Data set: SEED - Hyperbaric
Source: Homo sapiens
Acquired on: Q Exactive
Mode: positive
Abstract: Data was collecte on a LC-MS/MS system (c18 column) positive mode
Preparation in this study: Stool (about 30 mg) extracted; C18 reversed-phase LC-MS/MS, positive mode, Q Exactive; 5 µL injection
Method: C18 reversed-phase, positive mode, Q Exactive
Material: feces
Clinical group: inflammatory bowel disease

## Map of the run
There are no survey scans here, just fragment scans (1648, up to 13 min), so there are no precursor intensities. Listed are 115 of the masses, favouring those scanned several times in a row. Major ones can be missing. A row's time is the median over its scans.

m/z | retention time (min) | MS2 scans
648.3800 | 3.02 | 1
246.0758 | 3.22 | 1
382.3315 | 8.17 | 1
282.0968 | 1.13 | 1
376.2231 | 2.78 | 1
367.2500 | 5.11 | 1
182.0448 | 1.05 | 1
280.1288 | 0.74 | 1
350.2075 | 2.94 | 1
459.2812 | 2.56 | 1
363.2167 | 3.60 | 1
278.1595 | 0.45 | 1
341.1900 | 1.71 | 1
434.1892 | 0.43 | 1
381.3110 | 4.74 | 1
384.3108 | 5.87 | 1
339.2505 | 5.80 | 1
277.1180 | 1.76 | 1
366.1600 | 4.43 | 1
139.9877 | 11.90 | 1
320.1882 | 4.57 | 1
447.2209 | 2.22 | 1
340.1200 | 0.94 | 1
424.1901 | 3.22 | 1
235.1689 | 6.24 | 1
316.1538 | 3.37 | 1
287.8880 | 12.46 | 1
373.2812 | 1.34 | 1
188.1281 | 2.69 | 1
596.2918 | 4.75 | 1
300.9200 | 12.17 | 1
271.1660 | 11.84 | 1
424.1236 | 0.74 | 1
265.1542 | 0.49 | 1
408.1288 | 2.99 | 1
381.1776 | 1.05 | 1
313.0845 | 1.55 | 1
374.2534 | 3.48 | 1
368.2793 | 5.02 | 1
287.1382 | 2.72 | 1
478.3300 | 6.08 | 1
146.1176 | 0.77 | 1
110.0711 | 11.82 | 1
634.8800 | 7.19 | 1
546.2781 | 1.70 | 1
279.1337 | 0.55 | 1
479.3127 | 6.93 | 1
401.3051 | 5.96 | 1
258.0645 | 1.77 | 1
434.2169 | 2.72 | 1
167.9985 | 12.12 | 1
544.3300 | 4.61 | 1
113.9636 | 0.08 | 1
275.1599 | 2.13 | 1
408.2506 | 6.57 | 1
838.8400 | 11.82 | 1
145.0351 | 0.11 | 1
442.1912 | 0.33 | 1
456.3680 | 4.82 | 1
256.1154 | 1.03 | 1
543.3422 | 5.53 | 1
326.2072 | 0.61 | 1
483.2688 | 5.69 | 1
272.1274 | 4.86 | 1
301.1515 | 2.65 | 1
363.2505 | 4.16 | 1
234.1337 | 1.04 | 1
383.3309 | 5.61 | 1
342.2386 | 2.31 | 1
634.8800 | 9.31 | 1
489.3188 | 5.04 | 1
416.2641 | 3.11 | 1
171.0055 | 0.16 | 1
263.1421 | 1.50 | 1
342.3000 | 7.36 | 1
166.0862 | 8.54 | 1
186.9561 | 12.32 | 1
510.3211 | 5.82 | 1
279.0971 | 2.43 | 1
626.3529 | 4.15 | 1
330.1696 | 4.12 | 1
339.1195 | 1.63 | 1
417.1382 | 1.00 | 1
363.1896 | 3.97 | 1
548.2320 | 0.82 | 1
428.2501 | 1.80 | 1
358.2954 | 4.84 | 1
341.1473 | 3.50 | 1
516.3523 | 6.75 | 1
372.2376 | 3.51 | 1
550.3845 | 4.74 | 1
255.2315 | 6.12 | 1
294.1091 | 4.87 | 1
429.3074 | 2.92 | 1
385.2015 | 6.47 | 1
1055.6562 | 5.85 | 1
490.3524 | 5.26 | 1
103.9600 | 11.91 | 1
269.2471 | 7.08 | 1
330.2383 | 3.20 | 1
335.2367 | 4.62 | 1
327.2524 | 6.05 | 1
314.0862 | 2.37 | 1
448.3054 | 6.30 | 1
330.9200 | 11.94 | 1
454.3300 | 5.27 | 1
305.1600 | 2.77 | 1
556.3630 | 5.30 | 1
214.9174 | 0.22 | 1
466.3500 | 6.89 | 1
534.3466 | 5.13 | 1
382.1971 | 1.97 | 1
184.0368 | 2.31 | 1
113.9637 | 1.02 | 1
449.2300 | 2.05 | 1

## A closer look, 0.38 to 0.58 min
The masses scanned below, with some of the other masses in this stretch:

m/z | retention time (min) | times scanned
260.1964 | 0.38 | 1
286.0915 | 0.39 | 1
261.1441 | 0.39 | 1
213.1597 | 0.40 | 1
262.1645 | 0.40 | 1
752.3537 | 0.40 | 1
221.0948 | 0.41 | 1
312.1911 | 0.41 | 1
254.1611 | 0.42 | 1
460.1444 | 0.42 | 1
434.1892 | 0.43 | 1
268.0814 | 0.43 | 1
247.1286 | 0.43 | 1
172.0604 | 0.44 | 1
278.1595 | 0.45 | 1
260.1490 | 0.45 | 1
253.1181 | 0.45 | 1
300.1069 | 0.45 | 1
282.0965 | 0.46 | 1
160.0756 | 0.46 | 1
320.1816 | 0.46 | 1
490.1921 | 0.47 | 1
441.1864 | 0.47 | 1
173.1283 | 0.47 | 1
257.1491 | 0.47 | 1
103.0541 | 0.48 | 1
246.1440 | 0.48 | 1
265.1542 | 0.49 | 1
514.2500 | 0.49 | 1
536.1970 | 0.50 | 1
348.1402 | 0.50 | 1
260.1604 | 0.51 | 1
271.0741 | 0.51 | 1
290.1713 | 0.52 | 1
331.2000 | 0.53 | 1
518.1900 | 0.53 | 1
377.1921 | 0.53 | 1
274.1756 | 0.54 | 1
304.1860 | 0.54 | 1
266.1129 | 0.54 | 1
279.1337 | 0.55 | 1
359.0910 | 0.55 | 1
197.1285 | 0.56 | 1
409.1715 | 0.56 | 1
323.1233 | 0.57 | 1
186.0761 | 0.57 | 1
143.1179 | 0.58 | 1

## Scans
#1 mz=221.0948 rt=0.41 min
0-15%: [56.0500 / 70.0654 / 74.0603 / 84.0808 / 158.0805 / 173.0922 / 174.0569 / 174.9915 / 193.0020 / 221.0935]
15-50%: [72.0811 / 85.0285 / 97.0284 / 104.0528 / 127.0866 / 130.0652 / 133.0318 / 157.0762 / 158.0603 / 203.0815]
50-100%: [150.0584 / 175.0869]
Ion C8H17N2O3S+, likely [M+H]+ of C8H16N2O3S; structure open. Confidence 0.96.

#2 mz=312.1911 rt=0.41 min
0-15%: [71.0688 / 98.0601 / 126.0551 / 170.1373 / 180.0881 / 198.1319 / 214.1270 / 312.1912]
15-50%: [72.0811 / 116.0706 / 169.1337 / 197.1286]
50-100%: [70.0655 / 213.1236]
[M+H]+ of Val-pro-pro (C15H25N3O4); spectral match. CC(C)C(N)C(=O)N1CCCC1C(=O)N1CCCC1C(=O)O

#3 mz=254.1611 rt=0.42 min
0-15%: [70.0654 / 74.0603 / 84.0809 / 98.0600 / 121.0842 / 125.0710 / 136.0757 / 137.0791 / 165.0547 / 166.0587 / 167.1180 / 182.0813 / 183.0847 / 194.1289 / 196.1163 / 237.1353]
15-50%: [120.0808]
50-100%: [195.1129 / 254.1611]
Composition C11H20N5O2+; not identified further. Confidence 1.00. Class: Carboxylic acids and derivatives.

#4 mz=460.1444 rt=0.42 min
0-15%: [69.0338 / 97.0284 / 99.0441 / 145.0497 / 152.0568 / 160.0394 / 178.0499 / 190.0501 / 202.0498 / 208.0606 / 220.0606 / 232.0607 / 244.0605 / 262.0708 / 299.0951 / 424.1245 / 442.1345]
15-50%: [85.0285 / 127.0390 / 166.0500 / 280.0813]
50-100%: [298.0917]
Composition C19H26NO12+; not identified further. Confidence 0.99.

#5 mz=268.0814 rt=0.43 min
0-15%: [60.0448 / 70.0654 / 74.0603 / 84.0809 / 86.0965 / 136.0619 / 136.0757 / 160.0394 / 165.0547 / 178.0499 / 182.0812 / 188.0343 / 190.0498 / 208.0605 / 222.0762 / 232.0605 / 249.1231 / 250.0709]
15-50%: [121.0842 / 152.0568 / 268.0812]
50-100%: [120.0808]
Composition C12H14NO6+; not identified further. This ion alone may not settle the call. Confidence 0.95.

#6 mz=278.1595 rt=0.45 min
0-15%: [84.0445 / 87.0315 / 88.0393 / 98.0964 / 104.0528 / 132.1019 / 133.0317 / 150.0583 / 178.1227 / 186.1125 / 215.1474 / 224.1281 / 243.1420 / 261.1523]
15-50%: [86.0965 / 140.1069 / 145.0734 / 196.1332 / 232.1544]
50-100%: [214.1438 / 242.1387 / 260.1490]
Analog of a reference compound (CC(C)CC(NC(C=O)C(O)C(O)C(O)CO)C(=O)O); mass difference -15.9949, -O. That gives C12H23NO6 ([M+H]+). The scaffold is a hypothesis.

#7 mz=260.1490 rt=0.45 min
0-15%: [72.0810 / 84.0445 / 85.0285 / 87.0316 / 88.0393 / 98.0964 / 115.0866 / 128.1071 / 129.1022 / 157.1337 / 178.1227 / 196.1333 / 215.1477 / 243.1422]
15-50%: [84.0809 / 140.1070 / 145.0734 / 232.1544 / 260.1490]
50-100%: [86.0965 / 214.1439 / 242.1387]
Comes out with scan 6, and together they fit one molecule, C12H23NO6, as [M+H]+ there and [M+H-H2O]+ here. The ion is then C12H22NO5+.

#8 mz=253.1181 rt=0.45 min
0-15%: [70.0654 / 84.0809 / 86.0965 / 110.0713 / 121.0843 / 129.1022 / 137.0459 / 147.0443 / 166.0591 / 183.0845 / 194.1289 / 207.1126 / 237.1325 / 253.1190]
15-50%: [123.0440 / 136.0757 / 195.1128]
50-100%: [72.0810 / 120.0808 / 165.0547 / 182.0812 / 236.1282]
Ion C12H17N2O4+, likely [M+H]+ of C12H16N2O4; structure open. Confidence 0.98.
Possible structures for C12H16N2O4 [M+H]+ (probability):
- CC(N)C(=O)NC(Cc1ccc(O)cc1)C(=O)O (0.48)
- CNCC(=O)NC(Cc1ccc(O)cc1)C(=O)O (0.08)
- H-Beta-Ala-Tyr-OH, NCCC(=O)NC(Cc1ccc(O)cc1)C(=O)O (0.05)
- something else (0.39)

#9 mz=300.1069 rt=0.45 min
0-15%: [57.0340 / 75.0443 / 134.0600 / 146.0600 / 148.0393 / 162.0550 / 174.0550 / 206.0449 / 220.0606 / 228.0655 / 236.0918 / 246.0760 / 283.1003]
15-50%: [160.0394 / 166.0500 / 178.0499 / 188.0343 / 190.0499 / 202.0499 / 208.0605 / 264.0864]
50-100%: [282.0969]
Level 3: related to the [M+H]+ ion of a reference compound, O=C(O)c1ccc(O)c(NCC(O)C(O)CO)c1, with +C2H2O (+42.0106 Da). Formula C13H17NO7, [M+H]+. The formula is firmer than the structure.

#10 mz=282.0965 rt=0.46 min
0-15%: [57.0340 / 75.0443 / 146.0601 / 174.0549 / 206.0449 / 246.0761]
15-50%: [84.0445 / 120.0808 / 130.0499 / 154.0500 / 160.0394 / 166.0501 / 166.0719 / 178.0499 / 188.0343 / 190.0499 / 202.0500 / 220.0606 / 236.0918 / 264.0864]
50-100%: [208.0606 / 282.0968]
Appears at about the same time as scan 9, and together they fit one molecule, C13H17NO7, as [M+H]+ there and [M+H-H2O]+ here. The ion is then C13H16NO6+.

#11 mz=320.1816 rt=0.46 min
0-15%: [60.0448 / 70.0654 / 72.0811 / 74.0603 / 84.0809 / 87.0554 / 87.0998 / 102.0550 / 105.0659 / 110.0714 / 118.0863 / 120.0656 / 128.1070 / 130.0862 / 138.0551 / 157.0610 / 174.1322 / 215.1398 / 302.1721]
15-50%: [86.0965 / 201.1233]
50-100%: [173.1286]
Ion C13H26N3O6+, likely [M+H]+ of C13H25N3O6; structure open. Confidence 0.99.

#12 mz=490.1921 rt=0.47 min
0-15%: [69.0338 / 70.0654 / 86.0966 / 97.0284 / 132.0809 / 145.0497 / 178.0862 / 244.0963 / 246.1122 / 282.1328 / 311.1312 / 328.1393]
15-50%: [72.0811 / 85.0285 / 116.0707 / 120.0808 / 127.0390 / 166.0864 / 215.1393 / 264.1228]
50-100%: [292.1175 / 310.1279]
Ion C21H32NO12+, likely [M+H]+ of C21H31NO12; structure open. Confidence 0.94.
Possible structures for C21H31NO12 [M+H]+ (probability):
- O=C(O)C(Cc1ccccc1)NCC1(O)OCC(O)C(OC2OC(CO)C(O)C(O)C2O)C1O (0.24)
- O=C(O)C(Cc1ccccc1)NCC1(O)OC(CO)C(OC2OC(CO)C(O)C(O)C2O)C1O (in silico) (0.06)
- something else (0.70)

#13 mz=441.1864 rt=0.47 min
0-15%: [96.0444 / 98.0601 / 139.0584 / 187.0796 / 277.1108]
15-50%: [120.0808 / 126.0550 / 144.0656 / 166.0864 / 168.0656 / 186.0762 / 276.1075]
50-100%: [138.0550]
Ion C20H29N2O9+, likely [M+H]+ of C20H28N2O9; structure open. Confidence 1.00.

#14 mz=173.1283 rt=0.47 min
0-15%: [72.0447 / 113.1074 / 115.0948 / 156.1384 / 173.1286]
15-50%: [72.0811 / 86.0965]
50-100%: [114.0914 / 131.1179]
Composition C8H17N2O2+; not identified further. May be an in-source fragment. Confidence 1.00.

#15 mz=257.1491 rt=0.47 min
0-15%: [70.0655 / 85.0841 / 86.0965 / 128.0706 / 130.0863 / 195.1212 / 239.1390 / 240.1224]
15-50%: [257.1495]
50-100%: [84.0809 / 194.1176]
Ion C12H21N2O4+, likely [M+H]+ of C12H20N2O4; structure open. Confidence 0.81.

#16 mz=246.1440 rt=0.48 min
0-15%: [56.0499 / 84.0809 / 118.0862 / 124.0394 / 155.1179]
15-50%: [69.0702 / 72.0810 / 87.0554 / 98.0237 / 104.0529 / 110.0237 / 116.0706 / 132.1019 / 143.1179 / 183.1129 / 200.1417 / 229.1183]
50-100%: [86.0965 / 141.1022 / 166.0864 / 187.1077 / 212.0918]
Ion C10H20N3O4+, likely [M+H]+ of C10H19N3O4; structure open. Confidence 0.97.
Possible structures for C10H19N3O4 [M+H]+ (probability):
- Asparaginyl-Isoleucine, CCC(C)C(NC(=O)C(N)CC(N)=O)C(=O)O (0.18)
- Asn-Leu, CC(C)CC(NC(=O)C(N)CC(N)=O)C(=O)O (0.04)
- something else (0.78)

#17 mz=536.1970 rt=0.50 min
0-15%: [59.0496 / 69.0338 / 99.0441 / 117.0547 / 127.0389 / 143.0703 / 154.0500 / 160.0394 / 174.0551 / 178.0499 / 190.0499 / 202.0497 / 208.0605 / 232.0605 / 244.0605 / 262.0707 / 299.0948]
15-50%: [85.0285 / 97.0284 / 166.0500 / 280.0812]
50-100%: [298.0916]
Precursor ion composition C22H34NO14+; no structure assigned.

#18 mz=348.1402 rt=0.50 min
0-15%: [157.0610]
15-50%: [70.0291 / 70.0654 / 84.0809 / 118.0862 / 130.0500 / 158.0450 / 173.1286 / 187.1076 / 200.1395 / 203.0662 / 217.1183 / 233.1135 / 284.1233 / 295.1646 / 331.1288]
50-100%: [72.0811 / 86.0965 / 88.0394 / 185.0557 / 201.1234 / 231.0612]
Ion C13H22N3O8+, likely [M+H]+ of C13H21N3O8; structure open. Confidence 0.96.
Possible structures for C13H21N3O8 [M+H]+ (probability):
- Asp-Asp-Val, CC(C)C(NC(=O)C(CC(=O)O)NC(=O)C(N)CC(=O)O)C(=O)O (0.47)
- something else (0.53)

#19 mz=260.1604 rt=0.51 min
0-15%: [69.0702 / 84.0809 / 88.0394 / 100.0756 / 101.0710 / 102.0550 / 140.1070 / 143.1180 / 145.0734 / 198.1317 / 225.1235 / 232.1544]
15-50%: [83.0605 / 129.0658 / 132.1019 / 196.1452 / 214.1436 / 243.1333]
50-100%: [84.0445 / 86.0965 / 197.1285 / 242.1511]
Ion C11H22N3O4+, likely [M+H]+ of C11H21N3O4; structure open. Confidence 0.98. Class: Carboxylic acids and derivatives.
Possible structures for C11H21N3O4 [M+H]+ (probability):
- Gln-Ile, CCC(C)C(NC(=O)C(N)CCC(N)=O)C(=O)O (0.10)
- Gln-Leu, CC(C)CC(NC(=O)C(N)CCC(N)=O)C(=O)O (0.06)
- something else (0.84)

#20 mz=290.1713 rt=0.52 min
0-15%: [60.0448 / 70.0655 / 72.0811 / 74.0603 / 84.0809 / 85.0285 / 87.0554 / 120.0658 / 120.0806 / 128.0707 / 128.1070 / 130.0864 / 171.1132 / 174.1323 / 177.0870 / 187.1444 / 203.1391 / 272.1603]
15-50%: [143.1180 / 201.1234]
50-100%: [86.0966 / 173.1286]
Ion C12H24N3O5+, likely [M+H]+ of C12H23N3O5; structure open. Confidence 0.94.
Possible structures for C12H23N3O5 [M+H]+ (probability):
- Gly-Thr-Ile, CCC(C)C(NC(=O)C(NC(=O)CN)C(C)O)C(=O)O (0.08)
- Ser-Ala-Ile, CCC(C)C(NC(=O)C(C)NC(=O)C(N)CO)C(=O)O (0.04)
- Gly-Ile-Thr, CCC(C)C(NC(=O)CN)C(=O)NC(C(=O)O)C(C)O (0.04)
- something else (0.84)

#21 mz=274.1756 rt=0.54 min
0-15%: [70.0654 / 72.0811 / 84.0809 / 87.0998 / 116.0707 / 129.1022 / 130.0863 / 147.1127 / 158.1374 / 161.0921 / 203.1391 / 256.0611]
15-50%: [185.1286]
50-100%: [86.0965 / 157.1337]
Appears at about the same time as scan 15, and together they fit one molecule, C12H20N2O4, as [M+H]+ there and [M+NH4]+ here. So this ion is probably C12H24N3O4+.
Possible structures for C12H23N3O4 [M+H]+ (probability):
- Ile-Ala-Ala, CCC(C)C(N)C(=O)NC(C)C(=O)NC(C)C(=O)O (0.15)
- Leu-Ala-Ala, CC(C)CC(N)C(=O)NC(C)C(=O)NC(C)C(=O)O (0.11)
- something else (0.74)

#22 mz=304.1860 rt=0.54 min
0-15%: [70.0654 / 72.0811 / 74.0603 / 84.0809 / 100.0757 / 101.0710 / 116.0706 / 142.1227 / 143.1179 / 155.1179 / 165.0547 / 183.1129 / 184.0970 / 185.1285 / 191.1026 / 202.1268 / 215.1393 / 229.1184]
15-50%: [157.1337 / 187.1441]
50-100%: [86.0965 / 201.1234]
Ion C13H26N3O5+, likely [M+H]+ of C13H25N3O5; structure open. Confidence 0.98.

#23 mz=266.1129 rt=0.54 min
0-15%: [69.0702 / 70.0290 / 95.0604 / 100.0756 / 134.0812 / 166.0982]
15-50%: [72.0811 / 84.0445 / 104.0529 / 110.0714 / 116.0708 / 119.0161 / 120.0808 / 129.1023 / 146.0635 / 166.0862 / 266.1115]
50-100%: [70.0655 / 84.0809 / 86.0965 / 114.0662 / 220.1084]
Best ion formula, uncertain: C12H16N3O4+. Confidence 0.80.

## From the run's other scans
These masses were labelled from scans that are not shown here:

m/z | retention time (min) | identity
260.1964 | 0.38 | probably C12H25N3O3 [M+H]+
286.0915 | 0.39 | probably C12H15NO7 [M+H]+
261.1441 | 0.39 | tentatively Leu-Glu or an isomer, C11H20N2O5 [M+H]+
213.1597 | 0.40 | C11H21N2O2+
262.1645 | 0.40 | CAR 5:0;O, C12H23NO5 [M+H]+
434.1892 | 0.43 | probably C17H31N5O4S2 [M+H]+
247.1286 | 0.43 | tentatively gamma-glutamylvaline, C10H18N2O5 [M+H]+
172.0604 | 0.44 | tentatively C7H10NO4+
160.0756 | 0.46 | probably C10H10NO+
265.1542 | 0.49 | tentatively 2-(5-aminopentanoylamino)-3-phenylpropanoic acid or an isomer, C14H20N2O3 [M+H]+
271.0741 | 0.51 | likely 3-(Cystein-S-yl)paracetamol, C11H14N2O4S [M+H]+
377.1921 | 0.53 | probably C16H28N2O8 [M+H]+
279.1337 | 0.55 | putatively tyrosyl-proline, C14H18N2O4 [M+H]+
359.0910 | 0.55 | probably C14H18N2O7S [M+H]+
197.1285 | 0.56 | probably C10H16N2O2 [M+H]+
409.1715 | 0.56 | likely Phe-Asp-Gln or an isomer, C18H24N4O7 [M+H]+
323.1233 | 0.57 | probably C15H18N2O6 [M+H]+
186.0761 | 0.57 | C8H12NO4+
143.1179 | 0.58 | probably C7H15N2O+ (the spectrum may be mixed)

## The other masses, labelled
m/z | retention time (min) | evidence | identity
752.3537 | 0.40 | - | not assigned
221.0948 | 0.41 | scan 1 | probably C8H16N2O3S [M+H]+
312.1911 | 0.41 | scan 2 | putatively Val-pro-pro, C15H25N3O4 [M+H]+
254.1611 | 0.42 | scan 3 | C11H20N5O2+
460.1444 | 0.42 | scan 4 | C19H26NO12+
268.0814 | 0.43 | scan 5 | probably C12H14NO6+
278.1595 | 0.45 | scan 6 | probably C12H23NO6 [M+H]+
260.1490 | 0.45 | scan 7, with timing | probably [M+H-H2O]+ of the molecule that gives 278.1595 (C12H23NO6)
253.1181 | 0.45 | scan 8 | probably C12H16N2O4 [M+H]+
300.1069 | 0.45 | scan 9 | probably C13H17NO7 [M+H]+
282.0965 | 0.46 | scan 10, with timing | probably [M+H-H2O]+ of the molecule that gives 300.1069 (C13H17NO7)
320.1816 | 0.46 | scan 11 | probably C13H25N3O6 [M+H]+
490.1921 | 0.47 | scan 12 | probably C21H31NO12 [M+H]+
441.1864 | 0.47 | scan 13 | probably C20H28N2O9 [M+H]+
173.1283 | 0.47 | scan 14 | C8H17N2O2+
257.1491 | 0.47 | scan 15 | probably C12H20N2O4 [M+H]+
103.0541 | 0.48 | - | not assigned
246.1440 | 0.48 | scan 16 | probably C10H19N3O4 [M+H]+
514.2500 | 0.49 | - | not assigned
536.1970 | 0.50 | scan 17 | C22H34NO14+
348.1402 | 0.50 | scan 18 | probably C13H21N3O8 [M+H]+
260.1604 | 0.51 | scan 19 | probably C11H21N3O4 [M+H]+
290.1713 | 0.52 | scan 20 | probably C12H23N3O5 [M+H]+
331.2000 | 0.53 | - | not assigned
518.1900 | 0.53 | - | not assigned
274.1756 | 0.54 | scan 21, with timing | probably [M+NH4]+ of the molecule that gives 257.1491 (C12H20N2O4)
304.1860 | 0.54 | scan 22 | probably C13H25N3O5 [M+H]+
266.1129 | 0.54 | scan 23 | tentatively C12H16N3O4+

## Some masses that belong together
- At 0.45 min, 2 masses probably come from one molecule, C12H23NO6: 278.1595 [M+H]+ and 260.1490 [M+H-H2O]+.
- At 0.45 min, 2 masses probably come from one molecule, C13H17NO7: 300.1069 [M+H]+ and 282.0965 [M+H-H2O]+.
- At 0.47 min, 2 masses probably come from one molecule, C12H20N2O4: 257.1491 [M+H]+ and 274.1756 [M+NH4]+.